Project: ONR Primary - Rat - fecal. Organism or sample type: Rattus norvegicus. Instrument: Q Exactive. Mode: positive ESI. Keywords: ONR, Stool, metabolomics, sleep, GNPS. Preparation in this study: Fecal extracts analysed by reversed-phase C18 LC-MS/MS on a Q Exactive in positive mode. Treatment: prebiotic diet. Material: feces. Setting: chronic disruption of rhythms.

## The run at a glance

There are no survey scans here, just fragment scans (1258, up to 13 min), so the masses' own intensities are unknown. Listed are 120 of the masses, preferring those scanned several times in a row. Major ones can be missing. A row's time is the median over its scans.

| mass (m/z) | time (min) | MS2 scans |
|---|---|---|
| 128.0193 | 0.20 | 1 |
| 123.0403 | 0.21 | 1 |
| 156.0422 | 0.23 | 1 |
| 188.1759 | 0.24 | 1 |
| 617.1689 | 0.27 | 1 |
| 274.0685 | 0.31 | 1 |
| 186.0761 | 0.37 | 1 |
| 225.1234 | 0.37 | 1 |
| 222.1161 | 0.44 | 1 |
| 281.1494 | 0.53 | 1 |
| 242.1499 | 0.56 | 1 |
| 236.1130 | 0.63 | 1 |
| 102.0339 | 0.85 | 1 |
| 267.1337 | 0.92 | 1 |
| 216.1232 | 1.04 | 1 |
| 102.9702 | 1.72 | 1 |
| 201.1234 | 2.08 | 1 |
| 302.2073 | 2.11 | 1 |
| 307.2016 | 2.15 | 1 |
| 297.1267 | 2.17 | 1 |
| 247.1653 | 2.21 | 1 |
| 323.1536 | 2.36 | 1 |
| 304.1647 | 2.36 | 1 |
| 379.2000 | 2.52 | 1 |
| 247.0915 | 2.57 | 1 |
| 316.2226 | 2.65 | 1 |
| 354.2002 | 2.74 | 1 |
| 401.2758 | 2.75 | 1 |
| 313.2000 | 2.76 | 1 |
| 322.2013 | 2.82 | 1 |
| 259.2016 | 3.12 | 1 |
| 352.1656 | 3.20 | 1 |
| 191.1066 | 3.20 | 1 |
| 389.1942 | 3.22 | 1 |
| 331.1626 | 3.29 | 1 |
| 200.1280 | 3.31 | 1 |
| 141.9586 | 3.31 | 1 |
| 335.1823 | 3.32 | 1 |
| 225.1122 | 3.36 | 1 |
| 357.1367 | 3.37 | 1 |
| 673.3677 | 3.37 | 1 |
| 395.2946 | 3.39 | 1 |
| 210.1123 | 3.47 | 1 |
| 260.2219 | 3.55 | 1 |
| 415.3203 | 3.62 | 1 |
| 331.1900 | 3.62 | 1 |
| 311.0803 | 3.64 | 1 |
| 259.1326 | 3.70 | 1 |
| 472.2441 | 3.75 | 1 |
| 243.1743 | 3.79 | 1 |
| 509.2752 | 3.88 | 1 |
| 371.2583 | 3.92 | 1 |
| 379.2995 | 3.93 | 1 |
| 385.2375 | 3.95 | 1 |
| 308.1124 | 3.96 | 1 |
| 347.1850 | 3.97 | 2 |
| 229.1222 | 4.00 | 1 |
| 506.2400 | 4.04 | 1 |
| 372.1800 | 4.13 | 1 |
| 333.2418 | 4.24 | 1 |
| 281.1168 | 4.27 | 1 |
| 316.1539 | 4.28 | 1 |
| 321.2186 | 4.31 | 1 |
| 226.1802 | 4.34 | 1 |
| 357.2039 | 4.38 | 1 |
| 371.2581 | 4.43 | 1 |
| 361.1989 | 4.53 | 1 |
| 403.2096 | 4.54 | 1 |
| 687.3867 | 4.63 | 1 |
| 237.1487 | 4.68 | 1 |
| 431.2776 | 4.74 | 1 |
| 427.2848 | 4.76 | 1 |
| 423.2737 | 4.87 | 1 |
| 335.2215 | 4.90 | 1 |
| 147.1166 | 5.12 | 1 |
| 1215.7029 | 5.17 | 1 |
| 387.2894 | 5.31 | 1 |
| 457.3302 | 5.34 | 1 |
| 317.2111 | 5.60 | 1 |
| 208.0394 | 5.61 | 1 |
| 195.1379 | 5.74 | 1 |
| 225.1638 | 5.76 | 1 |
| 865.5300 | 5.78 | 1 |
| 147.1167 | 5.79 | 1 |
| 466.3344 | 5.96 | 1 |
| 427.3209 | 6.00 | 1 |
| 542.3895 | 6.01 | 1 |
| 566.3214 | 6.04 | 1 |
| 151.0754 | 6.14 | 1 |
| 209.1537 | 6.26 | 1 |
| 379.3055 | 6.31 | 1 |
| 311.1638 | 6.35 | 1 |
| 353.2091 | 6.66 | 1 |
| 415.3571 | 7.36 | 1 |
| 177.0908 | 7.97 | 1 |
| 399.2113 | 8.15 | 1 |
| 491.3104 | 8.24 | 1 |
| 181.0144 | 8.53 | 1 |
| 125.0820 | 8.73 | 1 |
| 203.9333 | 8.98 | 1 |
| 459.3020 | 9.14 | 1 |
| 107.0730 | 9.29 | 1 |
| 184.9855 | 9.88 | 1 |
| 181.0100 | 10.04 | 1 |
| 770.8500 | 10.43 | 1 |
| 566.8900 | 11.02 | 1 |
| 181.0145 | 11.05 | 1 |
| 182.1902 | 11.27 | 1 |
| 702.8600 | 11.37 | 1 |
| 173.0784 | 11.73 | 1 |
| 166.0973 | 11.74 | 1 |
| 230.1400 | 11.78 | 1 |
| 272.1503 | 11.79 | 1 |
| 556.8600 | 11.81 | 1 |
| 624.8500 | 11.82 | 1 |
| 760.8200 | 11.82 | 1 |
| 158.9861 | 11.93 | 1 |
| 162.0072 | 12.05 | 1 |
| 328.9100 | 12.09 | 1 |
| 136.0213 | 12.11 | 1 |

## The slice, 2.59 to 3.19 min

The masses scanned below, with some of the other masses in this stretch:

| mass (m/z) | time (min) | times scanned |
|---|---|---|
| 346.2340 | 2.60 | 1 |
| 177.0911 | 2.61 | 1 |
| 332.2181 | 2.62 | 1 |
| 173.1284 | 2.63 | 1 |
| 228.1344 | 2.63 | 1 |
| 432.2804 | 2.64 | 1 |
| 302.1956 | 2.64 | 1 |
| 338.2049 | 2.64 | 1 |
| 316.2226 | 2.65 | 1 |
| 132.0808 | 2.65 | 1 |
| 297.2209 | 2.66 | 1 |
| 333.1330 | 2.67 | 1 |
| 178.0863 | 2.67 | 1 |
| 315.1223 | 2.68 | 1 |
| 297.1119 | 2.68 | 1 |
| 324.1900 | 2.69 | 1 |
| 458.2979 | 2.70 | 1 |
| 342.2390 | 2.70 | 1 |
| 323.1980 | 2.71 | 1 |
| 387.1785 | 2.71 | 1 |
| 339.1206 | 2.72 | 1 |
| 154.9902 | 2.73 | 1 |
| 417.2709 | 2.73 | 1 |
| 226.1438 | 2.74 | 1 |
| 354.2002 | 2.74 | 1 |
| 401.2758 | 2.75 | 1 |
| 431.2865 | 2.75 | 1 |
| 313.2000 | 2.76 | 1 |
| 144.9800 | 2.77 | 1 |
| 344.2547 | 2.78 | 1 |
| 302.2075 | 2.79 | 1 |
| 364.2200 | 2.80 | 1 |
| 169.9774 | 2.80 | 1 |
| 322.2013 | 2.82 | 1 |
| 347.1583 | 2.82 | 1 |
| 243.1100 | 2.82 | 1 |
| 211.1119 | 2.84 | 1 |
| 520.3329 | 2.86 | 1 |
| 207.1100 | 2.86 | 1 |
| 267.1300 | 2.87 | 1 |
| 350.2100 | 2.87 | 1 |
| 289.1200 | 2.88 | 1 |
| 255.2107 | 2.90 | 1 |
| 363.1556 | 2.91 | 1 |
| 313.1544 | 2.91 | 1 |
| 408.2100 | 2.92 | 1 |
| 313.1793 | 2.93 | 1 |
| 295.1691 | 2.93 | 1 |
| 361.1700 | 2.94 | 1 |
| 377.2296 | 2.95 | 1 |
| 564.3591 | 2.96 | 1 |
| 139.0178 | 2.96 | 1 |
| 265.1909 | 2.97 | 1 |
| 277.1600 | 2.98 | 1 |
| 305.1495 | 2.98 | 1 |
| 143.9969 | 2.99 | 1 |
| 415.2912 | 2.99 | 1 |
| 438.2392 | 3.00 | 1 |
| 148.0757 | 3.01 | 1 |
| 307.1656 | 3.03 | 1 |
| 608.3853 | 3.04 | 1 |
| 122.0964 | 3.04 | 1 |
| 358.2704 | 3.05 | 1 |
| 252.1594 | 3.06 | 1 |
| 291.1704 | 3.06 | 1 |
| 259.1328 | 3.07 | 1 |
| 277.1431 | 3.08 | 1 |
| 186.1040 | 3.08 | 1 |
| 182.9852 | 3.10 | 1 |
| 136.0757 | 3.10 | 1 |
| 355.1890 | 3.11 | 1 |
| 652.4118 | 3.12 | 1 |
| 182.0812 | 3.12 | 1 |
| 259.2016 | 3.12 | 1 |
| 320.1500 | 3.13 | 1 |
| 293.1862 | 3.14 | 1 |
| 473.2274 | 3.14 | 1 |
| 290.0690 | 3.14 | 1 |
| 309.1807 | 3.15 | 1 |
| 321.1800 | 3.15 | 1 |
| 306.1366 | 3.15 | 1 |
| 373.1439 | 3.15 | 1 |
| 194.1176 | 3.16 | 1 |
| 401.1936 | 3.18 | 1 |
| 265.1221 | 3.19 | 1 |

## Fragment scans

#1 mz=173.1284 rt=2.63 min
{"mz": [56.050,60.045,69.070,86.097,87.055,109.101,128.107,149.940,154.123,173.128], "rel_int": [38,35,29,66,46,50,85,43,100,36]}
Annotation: Neutral losses: CH3NO to 128.107. The ion is C8H17N2O2+. (p = 0.99) Class: Carboxylic acids and derivatives.

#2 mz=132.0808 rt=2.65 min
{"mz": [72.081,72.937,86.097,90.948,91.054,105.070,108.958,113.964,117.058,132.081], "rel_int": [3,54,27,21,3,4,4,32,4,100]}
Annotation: Fragments: 105.070 C8H9+, 91.054 C7H7+. Tentative composition C9H10N+. Much of the strong signal is not assigned to this ion.

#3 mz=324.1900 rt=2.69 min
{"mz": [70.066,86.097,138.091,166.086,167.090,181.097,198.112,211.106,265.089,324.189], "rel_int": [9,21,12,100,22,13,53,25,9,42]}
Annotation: Tentative composition C14H27N3NaO4+. A better scan would help confirm this. (p = 0.70).
Chance of each structure for C14H27N3O4 [M+Na]+:
  Ile-Ala-Val, CCC(C)C(N)C(=O)NC(C)C(=O)NC(C(=O)O)C(C)C: 5%
  Ile-Val-Ala, CCC(C)C(N)C(=O)NC(C(=O)NC(C)C(=O)O)C(C)C: 3%
  Ile-Leu-Gly, CCC(C)C(N)C(=O)NC(CC(C)C)C(=O)NCC(=O)O: 3%
  something else: 89%

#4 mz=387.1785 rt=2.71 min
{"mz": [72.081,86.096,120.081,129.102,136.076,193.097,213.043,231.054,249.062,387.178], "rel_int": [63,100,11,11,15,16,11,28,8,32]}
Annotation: Small ions: 136.076 C8H10NO+, 120.081 C8H10N+, 86.096 C5H12N+, 72.081 C4H10N+. Often a marker: 136.076 (tyrosine immonium), 86.096 (leucine or isoleucine immonium); isomers are possible.

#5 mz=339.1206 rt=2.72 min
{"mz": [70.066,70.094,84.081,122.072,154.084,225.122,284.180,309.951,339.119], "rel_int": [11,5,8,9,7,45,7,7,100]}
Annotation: Small ions: 122.072 C6H8N3+, 84.081 C5H10N+, 70.066 C4H8N+. Often a marker: 84.081 (lysine or pipecolate immonium), 70.066 (proline immonium); isomers are possible.

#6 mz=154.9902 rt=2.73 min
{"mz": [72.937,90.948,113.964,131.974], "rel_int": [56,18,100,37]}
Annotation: Likely inorganic or metal-containing ion. (p = 0.80)

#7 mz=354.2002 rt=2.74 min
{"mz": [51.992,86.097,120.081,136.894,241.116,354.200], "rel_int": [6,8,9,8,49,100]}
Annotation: Assigned product ions: 241.116 C9H18N2NaO4+, 120.081 C8H10N+, 86.097 C5H12N+. C15H29N3NaO5+; most likely C15H29N3O5 as [M+Na]+. No structure assigned. (p = 0.70)

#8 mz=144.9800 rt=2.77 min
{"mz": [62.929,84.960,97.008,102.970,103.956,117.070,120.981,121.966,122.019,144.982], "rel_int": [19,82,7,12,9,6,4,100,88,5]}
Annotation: Likely inorganic or metal-containing ion. (p = 0.80)

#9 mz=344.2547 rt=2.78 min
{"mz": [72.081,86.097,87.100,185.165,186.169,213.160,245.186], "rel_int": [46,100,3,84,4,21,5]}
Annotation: C17H34N3O4+; most likely C17H33N3O4 as [M+H]+. No structure assigned. (p = 0.99). Class: Polypeptides.
Chance of each structure for C17H33N3O4 [M+H]+:
  Val-Ile-Ile, CCC(C)C(NC(=O)C(NC(=O)C(N)C(C)C)C(C)CC)C(=O)O: 6%
  Val-Ile-Leu, CCC(C)C(NC(=O)C(N)C(C)C)C(=O)NC(CC(C)C)C(=O)O: 4%
  Val-Leu-Ile, CCC(C)C(NC(=O)C(CC(C)C)NC(=O)C(N)C(C)C)C(=O)O: 3%
  something else: 87%

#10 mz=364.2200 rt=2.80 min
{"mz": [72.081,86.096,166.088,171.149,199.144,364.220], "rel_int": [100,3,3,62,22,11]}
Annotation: Likely diprotin A, CCC(C)C(N)C(=O)N1CCCC1C(=O)NC(C(=O)O)C(C)CC or a close isomer (C17H31N3O4, [M+Na]+). This ion alone may not settle the call. (p = 0.83)

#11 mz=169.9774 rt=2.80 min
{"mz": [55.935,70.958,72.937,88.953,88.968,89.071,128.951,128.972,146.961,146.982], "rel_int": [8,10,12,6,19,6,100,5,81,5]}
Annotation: Likely inorganic or metal-containing ion. (p = 0.80)

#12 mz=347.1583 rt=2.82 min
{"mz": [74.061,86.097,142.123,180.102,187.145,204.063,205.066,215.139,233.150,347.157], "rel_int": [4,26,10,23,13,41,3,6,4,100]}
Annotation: Small ions: 142.123 C8H16NO+, 86.097 C5H12N+, 74.061 C3H8NO+. Often a marker: 86.097 (leucine or isoleucine immonium); isomers are possible.

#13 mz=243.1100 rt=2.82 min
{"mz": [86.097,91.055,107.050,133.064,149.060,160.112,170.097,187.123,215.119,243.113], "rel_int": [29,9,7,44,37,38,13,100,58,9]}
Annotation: C14H15N2O2+; most likely C14H14N2O2 as [M+H]+. No structure assigned. (p = 0.85)

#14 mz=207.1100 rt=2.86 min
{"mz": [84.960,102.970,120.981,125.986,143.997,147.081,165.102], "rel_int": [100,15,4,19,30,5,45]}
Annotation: C11H15N2O2+; most likely C11H14N2O2 as [M+H]+. No structure assigned. Much of the strong signal is not assigned to this ion.

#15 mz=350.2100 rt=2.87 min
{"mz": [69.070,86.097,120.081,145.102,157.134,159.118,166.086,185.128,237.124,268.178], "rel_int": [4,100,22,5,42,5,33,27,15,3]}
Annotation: Small ions: 157.134 C8H17N2O+, 120.081 C8H10N+, 86.097 C5H12N+. Often a marker: 120.081 (phenylalanine immonium), 86.097 (leucine or isoleucine immonium); isomers are possible.

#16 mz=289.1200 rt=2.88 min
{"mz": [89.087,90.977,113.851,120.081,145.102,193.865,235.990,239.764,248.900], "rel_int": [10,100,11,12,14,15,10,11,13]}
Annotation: Small ions: 145.102 C11H13+, 120.081 C8H10N+.

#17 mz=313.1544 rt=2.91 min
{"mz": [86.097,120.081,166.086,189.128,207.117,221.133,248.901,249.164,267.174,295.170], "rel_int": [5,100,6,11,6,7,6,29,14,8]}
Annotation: Likely Phe-Phe, NC(Cc1ccccc1)C(=O)NC(Cc1ccccc1)C(=O)O or a close isomer (C18H20N2O3, [M+H]+). (p = 0.84) Class: Carboxylic acids and derivatives.

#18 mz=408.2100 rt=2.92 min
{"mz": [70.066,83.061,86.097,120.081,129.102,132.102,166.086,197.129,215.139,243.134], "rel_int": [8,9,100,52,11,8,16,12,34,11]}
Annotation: Small ions: 132.102 C6H14NO2+, 129.102 C6H13N2O+, 120.081 C8H10N+, 86.097 C5H12N+, 83.061 C4H7N2+. Often a marker: 120.081 (phenylalanine immonium), 86.097 (leucine or isoleucine immonium); isomers are possible.

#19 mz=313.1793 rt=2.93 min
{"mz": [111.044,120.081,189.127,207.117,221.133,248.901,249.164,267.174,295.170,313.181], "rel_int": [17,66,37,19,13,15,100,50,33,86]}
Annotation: Neutral losses: H2O to 295.170, CH2O2 to 267.174, CH2O2 + H2O to 249.164. Small ions: 120.081 C8H10N+, 111.044 C6H7O2+. Often a marker: 120.081 (phenylalanine immonium); isomers are possible.

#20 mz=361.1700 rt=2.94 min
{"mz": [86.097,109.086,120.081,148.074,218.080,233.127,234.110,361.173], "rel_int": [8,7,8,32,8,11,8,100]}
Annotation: Small ions: 120.081 C8H10N+, 86.097 C5H12N+. Often a marker: 120.081 (phenylalanine immonium), 86.097 (leucine or isoleucine immonium); isomers are possible.

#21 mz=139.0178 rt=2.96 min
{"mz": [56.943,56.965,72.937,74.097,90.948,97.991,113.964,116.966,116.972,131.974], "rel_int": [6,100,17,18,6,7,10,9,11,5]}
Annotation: Likely inorganic or metal-containing ion. (p = 0.80)

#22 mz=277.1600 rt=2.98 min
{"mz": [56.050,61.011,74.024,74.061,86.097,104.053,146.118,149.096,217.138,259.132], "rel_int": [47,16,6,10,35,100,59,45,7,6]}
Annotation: Small ions: 149.096 C10H13O+, 146.118 C7H16NO2+, 86.097 C5H12N+, 74.061 C3H8NO+, 56.050 C3H6N+. Often a marker: 86.097 (leucine or isoleucine immonium); isomers are possible.

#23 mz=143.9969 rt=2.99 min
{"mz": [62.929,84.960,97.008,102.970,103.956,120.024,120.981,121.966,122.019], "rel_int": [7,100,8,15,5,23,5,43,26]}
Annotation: Likely inorganic or metal-containing ion. A better scan would help confirm this. (p = 0.78)

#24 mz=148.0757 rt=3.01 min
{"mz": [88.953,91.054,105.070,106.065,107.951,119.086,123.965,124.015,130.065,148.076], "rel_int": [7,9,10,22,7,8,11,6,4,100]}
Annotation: Neutral losses: H2O to 130.065, C2H2O to 106.065, HNCO to 105.070. Assigned product ions: 130.065 C9H8N+, 106.065 C7H8N+, 105.070 C8H9+, 91.054 C7H7+. The ion is C9H10NO+.

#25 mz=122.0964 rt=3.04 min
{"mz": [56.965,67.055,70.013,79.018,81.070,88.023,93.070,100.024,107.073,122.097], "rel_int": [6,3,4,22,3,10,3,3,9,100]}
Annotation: C8H12N+; most likely C8H11N as [M+H]+. No structure assigned.

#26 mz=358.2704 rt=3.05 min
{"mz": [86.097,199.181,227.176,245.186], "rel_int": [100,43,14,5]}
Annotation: C18H36N3O4+; most likely C18H35N3O4 as [M+H]+. No structure assigned. (p = 0.99).
Chance of each structure for C18H35N3O4 [M+H]+:
  Leu-leu-leu, CC(C)CC(N)C(=O)NC(CC(C)C)C(=O)NC(CC(C)C)C(=O)O: 15%
  Ile-Ile-Ile, CCC(C)C(N)C(=O)NC(C(=O)NC(C(=O)O)C(C)CC)C(C)CC: 4%
  something else: 81%

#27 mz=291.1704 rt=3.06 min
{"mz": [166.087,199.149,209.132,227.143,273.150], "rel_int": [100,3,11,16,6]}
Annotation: Tentative formulas, best first: C16H23N2O3+ 0.57. The first would be C16H22N2O3 as [M+H]+.

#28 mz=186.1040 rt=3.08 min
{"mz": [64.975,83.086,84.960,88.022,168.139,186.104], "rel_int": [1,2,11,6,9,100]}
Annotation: Small ions: 83.086 C6H11+.

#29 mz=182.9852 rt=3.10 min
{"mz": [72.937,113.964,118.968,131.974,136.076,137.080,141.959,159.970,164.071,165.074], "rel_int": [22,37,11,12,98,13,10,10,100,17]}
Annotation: Likely iron adduct ion: FeC5H7N2O2+. A better scan would help confirm this. (p = 0.92)

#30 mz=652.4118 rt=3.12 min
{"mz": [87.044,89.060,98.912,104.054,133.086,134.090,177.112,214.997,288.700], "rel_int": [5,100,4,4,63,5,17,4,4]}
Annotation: Assigned product ions: 133.086 C6H13O3+, 89.060 C4H9O2+. [M+NH4]+ of C28H58O15, probably HO-PEG14-OH, OCCOCCOCCOCCOCCOCCOCCOCCOCCOCCOCCOCCOCCOCCO. (p = 0.85). Class: Organooxygen compounds.
Chance of each structure for C28H58O15 [M+NH4]+:
  HO-PEG14-OH, OCCOCCOCCOCCOCCOCCOCCOCCOCCOCCOCCOCCOCCOCCO: 85%
  something else: 15%

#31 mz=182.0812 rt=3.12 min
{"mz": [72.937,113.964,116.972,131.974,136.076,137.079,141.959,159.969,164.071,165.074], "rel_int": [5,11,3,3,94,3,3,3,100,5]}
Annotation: Neutral losses: H2O to 164.071, CH2O2 to 136.076. C9H12NO3+; most likely C9H11NO3 as [M+H]+. No structure assigned. (p = 0.87).
Chance of each structure for C9H11NO3 [M+H]+:
  Tyrosine, NC(Cc1ccc(O)cc1)C(=O)O: 13%
  something else: 87%

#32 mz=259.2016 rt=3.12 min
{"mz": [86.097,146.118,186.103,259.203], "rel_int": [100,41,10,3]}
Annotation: Tentatively Leu-leu-ome, COC(=O)C(CC(C)C)NC(=O)C(N)CC(C)C or a related isomer (C13H26N2O3, [M+H]+). (p = 0.52) Class: Carboxylic acids and derivatives.

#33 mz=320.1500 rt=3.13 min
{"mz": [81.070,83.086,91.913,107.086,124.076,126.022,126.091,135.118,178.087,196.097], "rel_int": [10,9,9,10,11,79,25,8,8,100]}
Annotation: Small ions: 126.091 C7H12NO+, 124.076 C7H10NO+, 107.086 C8H11+, 83.086 C6H11+, 81.070 C6H9+.

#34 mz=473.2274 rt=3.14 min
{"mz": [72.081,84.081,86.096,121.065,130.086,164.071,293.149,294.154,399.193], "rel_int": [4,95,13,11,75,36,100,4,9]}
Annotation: Small ions: 130.086 C6H12NO2+, 121.065 C8H9O+, 86.096 C5H12N+, 84.081 C5H10N+. Often a marker: 84.081 (lysine or pipecolate immonium); isomers are possible. Tentative formulas, best first: C25H33N2O7+ 0.22.

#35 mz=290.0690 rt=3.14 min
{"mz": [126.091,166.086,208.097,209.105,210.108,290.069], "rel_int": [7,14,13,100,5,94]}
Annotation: Small ions: 126.091 C7H12NO+. Tentative formulas, best first: C11H16NO6S+ 0.81. The first would be C11H15NO6S as [M+H]+.

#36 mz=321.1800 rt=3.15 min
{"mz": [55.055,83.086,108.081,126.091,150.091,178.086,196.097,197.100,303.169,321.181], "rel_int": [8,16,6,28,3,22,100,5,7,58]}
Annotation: Tentative composition C17H25N2O4+. (p = 0.81)

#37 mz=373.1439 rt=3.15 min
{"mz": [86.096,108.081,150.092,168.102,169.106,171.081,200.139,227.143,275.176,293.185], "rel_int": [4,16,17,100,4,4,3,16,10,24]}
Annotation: Small ions: 150.092 C9H12NO+, 108.081 C7H10N+.

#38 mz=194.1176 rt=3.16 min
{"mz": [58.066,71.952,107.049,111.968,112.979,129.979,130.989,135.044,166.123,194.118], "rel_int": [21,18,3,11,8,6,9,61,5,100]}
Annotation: Neutral losses: C3H9N to 135.044. Peaks explained: 166.123 C10H16NO+, 135.044 C8H7O2+, 107.049 C7H7O+, 58.066 C3H8N+. C11H16NO2+; most likely C11H16NO2 as [M]+. No structure assigned. (p = 0.80).
Chance of each structure for C11H16NO2 [M]+:
  (4-carboxyphenyl)methyl-trimethylazanium, C[N+](C)(C)Cc1ccc(C(=O)O)cc1: 48%
  (3-carboxyphenyl)methyl-trimethylazanium, C[N+](C)(C)Cc1cccc(C(=O)O)c1: 3%
  something else: 49%

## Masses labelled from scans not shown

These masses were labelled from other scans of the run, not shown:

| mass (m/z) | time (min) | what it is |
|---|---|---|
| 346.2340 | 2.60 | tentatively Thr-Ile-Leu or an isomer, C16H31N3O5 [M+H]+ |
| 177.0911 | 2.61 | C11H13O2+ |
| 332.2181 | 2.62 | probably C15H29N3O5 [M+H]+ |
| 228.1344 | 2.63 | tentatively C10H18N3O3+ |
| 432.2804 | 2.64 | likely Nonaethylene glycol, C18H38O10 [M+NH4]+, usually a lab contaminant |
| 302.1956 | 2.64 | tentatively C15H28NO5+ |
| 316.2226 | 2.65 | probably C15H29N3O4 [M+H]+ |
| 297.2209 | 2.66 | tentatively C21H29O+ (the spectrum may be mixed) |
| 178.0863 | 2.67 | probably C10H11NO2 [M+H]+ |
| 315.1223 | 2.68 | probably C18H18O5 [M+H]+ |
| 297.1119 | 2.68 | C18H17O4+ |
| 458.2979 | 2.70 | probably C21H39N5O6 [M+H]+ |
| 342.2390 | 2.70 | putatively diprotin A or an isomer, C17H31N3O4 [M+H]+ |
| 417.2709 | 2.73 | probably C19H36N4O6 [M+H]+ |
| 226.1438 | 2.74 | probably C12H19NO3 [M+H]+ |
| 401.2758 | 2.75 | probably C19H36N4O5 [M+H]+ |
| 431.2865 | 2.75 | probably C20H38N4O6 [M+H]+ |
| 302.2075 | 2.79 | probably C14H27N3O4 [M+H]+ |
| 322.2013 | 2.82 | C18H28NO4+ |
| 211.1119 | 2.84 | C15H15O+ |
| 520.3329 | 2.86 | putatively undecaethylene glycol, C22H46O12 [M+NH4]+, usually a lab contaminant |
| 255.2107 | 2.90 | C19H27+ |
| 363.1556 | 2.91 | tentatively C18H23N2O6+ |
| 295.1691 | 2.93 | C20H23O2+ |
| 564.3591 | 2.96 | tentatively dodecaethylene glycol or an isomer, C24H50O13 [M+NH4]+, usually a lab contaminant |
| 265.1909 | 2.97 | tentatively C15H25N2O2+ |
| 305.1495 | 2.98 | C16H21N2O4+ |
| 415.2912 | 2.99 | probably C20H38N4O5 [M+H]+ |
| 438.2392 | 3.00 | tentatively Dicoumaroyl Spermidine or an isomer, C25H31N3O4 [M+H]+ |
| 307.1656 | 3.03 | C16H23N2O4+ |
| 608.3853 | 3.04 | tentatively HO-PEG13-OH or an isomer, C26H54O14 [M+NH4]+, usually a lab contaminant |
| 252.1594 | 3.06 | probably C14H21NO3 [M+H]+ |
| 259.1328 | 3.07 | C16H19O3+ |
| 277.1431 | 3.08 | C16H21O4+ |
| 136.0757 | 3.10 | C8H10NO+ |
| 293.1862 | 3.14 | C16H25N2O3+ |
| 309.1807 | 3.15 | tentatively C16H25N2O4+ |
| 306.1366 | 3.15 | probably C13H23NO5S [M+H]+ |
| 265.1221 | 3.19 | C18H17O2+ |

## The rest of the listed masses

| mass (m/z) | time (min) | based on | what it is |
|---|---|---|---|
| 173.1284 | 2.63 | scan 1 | C8H17N2O2+ |
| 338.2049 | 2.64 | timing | probably [M+Na]+ of the molecule that gives 316.2226 (C15H29N3O4) |
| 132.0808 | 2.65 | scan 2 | tentatively C9H10N+ (the spectrum may be mixed) |
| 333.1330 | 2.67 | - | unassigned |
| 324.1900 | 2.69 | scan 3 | tentatively C14H27N3NaO4+ |
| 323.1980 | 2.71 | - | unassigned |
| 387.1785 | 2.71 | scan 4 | unassigned |
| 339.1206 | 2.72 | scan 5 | unassigned |
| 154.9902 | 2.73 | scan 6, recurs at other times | probably an inorganic or metal-containing ion (perhaps background, or a peak's tail) |
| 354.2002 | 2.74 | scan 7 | probably C15H29N3O5 [M+Na]+ |
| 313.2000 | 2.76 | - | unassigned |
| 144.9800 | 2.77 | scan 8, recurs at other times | probably an inorganic or metal-containing ion (perhaps background, or a peak's tail) |
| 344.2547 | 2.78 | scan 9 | probably C17H33N3O4 [M+H]+ |
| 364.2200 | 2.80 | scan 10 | likely diprotin A or an isomer, C17H31N3O4 [M+Na]+ |
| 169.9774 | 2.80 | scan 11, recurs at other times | probably an inorganic or metal-containing ion (perhaps background, or a peak's tail) |
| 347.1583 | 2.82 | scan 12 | unassigned |
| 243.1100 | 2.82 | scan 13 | probably C14H14N2O2 [M+H]+ |
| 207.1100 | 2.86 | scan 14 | probably C11H14N2O2 [M+H]+ (the spectrum may be mixed) |
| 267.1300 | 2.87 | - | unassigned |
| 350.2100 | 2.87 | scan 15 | unassigned |
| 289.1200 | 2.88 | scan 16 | unassigned |
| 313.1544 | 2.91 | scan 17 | likely Phe-Phe or an isomer, C18H20N2O3 [M+H]+ |
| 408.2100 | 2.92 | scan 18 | unassigned |
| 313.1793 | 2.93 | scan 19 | unassigned |
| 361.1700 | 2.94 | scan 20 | unassigned |
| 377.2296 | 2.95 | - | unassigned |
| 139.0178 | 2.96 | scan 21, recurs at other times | probably an inorganic or metal-containing ion (perhaps background, or a peak's tail) |
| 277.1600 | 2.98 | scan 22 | unassigned |
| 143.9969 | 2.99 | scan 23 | probably an inorganic or metal-containing ion |
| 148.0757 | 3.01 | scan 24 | probably C9H10NO+ |
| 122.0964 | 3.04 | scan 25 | probably C8H11N [M+H]+ |
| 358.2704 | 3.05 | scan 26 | probably C18H35N3O4 [M+H]+ |
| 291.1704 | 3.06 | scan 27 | unassigned |
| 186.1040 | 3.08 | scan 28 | unassigned |
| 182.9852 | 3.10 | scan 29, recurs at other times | probably an iron adduct ion (perhaps background, or a peak's tail) |
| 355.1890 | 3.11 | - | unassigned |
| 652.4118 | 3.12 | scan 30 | likely HO-PEG14-OH, C28H58O15 [M+NH4]+, usually a lab contaminant |
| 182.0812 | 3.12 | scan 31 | probably C9H11NO3 [M+H]+ |
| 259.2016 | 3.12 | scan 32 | tentatively Leu-leu-ome or an isomer, C13H26N2O3 [M+H]+ |
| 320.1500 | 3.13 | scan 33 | unassigned |
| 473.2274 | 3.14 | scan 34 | unassigned |
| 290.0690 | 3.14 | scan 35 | unassigned |
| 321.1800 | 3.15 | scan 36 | tentatively C17H25N2O4+ |
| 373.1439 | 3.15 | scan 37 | unassigned |
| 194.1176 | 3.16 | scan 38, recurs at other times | probably C11H16NO2 [M]+ (perhaps background, or a peak's tail) |
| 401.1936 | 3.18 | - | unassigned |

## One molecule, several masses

- At 2.65 min, 2 masses probably come from one molecule, C15H29N3O4: 316.2226 [M+H]+ and 338.2049 [M+Na]+.